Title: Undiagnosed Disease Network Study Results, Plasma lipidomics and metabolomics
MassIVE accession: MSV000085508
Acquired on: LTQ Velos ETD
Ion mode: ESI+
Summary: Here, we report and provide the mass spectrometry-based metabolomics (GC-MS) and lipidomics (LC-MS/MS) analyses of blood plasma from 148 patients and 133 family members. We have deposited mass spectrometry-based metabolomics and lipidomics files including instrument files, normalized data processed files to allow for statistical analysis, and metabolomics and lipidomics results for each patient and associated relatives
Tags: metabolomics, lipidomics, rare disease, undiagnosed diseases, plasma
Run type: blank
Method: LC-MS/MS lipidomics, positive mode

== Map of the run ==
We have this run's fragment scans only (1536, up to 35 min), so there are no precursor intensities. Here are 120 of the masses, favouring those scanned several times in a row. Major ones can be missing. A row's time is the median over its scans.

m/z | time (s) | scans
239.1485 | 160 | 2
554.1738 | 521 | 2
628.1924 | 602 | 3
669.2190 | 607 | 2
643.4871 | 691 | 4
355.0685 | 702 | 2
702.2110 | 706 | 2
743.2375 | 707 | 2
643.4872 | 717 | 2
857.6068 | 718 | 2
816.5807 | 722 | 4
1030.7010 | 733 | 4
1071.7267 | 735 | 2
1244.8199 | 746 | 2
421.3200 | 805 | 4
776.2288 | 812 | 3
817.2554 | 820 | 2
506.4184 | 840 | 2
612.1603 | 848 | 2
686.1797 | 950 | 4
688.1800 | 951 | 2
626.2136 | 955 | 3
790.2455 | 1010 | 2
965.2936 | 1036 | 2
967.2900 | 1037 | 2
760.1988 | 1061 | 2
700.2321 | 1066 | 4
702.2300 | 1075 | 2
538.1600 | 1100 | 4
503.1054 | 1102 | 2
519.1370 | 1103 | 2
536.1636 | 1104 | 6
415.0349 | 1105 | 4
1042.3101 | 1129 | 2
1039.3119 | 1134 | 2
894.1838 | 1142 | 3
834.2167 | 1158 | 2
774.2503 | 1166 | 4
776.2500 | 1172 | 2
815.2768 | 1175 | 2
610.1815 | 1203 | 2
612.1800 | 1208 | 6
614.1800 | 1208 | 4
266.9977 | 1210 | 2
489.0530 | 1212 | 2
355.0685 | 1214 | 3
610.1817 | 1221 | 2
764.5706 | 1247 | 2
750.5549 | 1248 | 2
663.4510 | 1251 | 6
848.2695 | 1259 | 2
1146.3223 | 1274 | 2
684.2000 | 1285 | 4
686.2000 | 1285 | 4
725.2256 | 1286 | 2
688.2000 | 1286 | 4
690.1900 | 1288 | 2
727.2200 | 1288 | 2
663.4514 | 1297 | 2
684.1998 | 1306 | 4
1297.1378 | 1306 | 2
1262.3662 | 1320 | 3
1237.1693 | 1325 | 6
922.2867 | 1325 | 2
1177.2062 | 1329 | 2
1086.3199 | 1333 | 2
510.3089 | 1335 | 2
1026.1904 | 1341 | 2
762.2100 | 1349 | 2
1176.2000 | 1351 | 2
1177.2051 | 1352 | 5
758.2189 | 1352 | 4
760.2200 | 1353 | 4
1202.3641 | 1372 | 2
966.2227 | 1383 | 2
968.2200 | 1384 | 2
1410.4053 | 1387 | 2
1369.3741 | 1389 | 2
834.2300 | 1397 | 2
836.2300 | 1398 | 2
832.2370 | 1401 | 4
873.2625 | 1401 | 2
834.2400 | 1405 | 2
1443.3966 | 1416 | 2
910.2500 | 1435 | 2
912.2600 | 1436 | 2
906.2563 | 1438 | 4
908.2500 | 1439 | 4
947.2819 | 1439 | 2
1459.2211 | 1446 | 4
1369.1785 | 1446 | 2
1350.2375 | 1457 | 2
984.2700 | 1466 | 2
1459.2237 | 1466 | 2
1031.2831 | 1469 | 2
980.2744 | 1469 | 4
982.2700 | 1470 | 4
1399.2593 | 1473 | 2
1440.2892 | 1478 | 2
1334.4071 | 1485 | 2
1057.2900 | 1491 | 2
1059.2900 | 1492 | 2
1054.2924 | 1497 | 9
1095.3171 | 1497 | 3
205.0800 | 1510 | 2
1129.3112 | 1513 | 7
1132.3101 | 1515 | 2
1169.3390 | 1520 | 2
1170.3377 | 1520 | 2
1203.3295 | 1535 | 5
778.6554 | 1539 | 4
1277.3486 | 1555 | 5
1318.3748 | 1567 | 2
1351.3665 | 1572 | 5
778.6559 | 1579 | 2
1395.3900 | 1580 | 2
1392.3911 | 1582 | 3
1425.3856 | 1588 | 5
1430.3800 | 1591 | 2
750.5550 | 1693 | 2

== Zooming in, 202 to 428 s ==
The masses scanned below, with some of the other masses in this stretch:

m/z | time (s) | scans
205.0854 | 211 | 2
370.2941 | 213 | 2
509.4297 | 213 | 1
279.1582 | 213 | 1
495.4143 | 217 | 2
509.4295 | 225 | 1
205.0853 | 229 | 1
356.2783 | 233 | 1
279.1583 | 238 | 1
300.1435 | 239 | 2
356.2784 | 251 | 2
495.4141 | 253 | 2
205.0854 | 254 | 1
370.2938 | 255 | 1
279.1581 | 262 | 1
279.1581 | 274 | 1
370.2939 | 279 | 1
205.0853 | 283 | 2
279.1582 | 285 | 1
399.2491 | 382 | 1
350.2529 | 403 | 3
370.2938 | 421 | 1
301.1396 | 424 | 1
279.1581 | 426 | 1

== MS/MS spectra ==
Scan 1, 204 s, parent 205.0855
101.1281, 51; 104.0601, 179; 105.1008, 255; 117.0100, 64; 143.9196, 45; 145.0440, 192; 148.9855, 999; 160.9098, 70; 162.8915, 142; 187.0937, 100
Ion formula probably C12H13O3+. This scan alone may not settle the call. Much of the strong signal is not assigned to this ion.

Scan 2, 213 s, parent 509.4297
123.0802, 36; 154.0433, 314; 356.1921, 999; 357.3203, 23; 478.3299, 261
Ion formula probably C30H57N2O4+. This scan alone may not settle the call. Much of the strong signal is not assigned to this ion.

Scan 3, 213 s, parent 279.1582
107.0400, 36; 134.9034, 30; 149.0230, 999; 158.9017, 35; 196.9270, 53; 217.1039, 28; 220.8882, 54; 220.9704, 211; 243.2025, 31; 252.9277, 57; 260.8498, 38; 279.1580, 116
C16H23O4+; most likely C16H22O4 as [M+H]+. No structure assigned. Estimated probability 0.94. Class: Benzene and substituted derivatives.
Assigned peaks:
  149.0230 C8H5O3+
  279.1580 precursor

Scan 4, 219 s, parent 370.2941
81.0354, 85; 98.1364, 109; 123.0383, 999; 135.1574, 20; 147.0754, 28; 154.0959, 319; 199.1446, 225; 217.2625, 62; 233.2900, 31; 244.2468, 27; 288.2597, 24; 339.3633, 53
Ion formula probably C21H40NO4+. This scan alone may not settle the call. Much of the strong signal is not assigned to this ion.

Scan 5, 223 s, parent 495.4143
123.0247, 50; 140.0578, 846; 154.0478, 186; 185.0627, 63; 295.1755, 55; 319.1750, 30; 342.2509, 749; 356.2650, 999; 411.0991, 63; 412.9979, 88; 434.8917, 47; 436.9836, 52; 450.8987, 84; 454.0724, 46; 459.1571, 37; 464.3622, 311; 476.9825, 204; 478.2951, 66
Formula candidates: C29H55N2O4+ 0.24.

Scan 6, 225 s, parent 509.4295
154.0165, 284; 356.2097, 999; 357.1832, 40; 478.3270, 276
Ion formula probably C30H57N2O4+. This scan alone may not settle the call.

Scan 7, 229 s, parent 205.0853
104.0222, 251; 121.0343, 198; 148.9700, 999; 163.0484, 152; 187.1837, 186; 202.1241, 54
Ion formula probably C12H13O3+. This scan alone may not settle the call. Much of the strong signal is not assigned to this ion.

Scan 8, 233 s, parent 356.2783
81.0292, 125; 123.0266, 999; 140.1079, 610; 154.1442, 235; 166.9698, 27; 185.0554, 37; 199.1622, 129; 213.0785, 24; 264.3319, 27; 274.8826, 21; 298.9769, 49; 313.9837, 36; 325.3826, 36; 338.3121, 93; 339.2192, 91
Ion formula probably C20H38NO4+. Much of the strong signal is not assigned to this ion.

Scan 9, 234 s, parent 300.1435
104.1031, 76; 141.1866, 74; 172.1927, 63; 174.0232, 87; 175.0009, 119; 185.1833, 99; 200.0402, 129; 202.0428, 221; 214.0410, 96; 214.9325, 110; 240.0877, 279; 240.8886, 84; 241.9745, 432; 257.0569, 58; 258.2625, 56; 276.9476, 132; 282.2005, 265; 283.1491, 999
Ion formula probably C14H22NO6+. This scan alone may not settle the call. Much of the strong signal is not assigned to this ion.

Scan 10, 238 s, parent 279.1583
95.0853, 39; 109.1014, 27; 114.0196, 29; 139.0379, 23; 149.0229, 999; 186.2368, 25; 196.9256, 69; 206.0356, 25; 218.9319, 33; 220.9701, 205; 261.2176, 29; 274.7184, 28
C16H23O4+; most likely C16H22O4 as [M+H]+. No structure assigned. Estimated probability 0.94. Class: Benzene and substituted derivatives.
Assigned peaks:
  149.0229 C8H5O3+

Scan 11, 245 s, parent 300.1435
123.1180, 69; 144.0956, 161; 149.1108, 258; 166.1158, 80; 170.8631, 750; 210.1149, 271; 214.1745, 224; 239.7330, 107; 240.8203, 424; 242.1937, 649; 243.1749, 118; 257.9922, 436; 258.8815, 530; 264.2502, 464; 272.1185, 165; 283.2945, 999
Ion formula probably C14H22NO6+. This scan alone may not settle the call. Much of the strong signal is not assigned to this ion.

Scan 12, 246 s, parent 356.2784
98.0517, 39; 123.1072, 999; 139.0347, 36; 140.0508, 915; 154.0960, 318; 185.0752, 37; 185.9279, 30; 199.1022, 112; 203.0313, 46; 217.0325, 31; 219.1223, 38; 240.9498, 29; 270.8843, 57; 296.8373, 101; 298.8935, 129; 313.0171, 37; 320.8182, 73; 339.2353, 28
Ion formula probably C20H38NO4+. This scan alone may not settle the call.

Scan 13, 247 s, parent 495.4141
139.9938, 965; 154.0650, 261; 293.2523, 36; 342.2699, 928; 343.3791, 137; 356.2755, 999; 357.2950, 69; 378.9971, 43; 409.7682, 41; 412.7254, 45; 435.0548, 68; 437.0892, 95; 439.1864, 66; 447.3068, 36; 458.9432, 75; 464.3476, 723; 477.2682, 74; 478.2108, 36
Ion formula probably C29H55N2O4+. Much of the strong signal is not assigned to this ion.

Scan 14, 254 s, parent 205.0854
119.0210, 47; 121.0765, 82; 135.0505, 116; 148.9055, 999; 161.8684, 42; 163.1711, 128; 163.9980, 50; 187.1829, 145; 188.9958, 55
Ion formula probably C12H13O3+. This scan alone may not settle the call. Much of the strong signal is not assigned to this ion.

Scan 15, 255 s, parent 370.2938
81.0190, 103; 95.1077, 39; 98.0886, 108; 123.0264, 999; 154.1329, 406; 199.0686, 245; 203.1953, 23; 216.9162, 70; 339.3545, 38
Ion formula probably C21H40NO4+. This scan alone may not settle the call. Much of the strong signal is not assigned to this ion.

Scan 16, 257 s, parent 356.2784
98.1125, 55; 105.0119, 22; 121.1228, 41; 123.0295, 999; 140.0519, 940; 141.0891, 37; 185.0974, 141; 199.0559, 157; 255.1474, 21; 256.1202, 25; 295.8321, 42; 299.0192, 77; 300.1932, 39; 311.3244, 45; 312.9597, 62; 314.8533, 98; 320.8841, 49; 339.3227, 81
Ion formula probably C20H38NO4+. This scan alone may not settle the call. Much of the strong signal is not assigned to this ion.

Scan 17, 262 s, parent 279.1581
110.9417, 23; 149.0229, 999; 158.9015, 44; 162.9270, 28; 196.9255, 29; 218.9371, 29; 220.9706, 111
C16H23O4+; most likely C16H22O4 as [M+H]+. No structure assigned. Estimated probability 0.96. Class: Benzene and substituted derivatives.
Assigned peaks:
  149.0229 C8H5O3+

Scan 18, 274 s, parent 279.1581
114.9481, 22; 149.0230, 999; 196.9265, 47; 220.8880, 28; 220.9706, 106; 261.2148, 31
C16H23O4+; most likely C16H22O4 as [M+H]+. No structure assigned. Estimated probability 0.96. Class: Benzene and substituted derivatives.
Assigned peaks:
  149.0230 C8H5O3+

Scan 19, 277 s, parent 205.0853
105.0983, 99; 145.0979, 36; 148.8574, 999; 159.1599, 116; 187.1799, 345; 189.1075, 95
Ion formula probably C12H13O3+. This scan alone may not settle the call. Much of the strong signal is not assigned to this ion.

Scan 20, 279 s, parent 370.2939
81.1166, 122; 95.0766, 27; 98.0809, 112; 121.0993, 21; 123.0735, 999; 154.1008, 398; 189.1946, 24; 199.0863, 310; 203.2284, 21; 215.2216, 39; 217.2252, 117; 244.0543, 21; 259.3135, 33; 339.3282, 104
Ion formula probably C21H40NO4+. This scan alone may not settle the call. Much of the strong signal is not assigned to this ion.

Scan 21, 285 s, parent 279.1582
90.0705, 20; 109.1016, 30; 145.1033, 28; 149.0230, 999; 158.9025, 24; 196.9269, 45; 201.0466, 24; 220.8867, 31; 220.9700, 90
C16H23O4+; most likely C16H22O4 as [M+H]+. No structure assigned. Estimated probability 0.95. Class: Benzene and substituted derivatives.
Assigned peaks:
  149.0230 C8H5O3+

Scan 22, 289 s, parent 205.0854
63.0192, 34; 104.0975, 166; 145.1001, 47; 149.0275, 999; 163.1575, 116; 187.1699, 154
Ion formula probably C12H13O3+. This scan alone may not settle the call. Much of the strong signal is not assigned to this ion.

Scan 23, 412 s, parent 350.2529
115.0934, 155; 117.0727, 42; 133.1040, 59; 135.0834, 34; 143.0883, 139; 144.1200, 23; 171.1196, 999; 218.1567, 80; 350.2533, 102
Formula candidates: C21H36NOS+ 0.31.

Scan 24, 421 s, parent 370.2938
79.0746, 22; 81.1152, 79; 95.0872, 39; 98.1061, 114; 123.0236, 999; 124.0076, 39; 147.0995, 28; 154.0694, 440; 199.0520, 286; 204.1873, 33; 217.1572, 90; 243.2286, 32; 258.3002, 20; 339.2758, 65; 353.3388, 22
Ion formula probably C21H40NO4+.

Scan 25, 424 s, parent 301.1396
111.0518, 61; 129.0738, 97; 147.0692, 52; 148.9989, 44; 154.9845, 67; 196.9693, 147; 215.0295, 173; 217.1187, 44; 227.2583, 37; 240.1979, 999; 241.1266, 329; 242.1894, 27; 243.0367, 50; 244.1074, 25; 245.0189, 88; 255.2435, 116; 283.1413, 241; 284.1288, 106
The ion is C16H22NaO4+. This ion alone may not settle the call.

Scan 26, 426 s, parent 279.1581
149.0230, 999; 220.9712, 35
C16H23O4+; most likely C16H22O4 as [M+H]+. No structure assigned. Estimated probability 0.85. Class: Benzene and substituted derivatives.
Assigned peaks:
  149.0230 C8H5O3+

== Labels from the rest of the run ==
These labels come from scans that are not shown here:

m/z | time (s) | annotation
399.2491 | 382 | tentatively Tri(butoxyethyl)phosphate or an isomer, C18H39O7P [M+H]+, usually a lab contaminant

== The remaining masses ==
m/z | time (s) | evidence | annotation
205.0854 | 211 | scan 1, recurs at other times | tentatively C12H13O3+ (the spectrum may be mixed) (perhaps background, or a peak's tail)
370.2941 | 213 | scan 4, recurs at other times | tentatively C21H40NO4+ (the spectrum may be mixed) (perhaps background, or a peak's tail)
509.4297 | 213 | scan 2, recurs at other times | tentatively C30H57N2O4+ (the spectrum may be mixed) (perhaps background, or a peak's tail)
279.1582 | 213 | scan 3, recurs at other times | probably C16H22O4 [M+H]+ (perhaps background, or a peak's tail)
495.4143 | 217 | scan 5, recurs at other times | not assigned (perhaps background, or a peak's tail)
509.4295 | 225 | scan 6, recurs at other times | tentatively C30H57N2O4+ (perhaps background, or a peak's tail)
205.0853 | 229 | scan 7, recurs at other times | tentatively C12H13O3+ (the spectrum may be mixed) (perhaps background, or a peak's tail)
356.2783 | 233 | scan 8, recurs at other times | tentatively C20H38NO4+ (the spectrum may be mixed) (perhaps background, or a peak's tail)
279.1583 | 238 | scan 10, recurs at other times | probably C16H22O4 [M+H]+ (perhaps background, or a peak's tail)
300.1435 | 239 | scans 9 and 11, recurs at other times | tentatively C14H22NO6+ (the spectrum may be mixed) (perhaps background, or a peak's tail)
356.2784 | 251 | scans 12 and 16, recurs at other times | tentatively C20H38NO4+ (perhaps background, or a peak's tail)
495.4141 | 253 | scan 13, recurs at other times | tentatively C29H55N2O4+ (the spectrum may be mixed) (perhaps background, or a peak's tail)
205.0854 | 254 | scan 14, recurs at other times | tentatively C12H13O3+ (the spectrum may be mixed) (perhaps background, or a peak's tail)
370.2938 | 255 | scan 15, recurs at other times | tentatively C21H40NO4+ (the spectrum may be mixed) (perhaps background, or a peak's tail)
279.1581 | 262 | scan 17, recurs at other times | probably C16H22O4 [M+H]+ (perhaps background, or a peak's tail)
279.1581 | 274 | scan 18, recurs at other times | probably C16H22O4 [M+H]+ (perhaps background, or a peak's tail)
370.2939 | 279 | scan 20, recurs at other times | tentatively C21H40NO4+ (the spectrum may be mixed) (perhaps background, or a peak's tail)
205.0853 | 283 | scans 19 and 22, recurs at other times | tentatively C12H13O3+ (the spectrum may be mixed) (perhaps background, or a peak's tail)
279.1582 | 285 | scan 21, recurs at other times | probably C16H22O4 [M+H]+ (perhaps background, or a peak's tail)
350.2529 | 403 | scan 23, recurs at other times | not assigned (perhaps background, or a peak's tail)
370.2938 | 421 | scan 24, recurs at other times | tentatively C21H40NO4+ (perhaps background, or a peak's tail)
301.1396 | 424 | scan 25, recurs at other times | probably C16H22NaO4+ (perhaps background, or a peak's tail)
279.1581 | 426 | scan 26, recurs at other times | probably C16H22O4 [M+H]+ (perhaps background, or a peak's tail)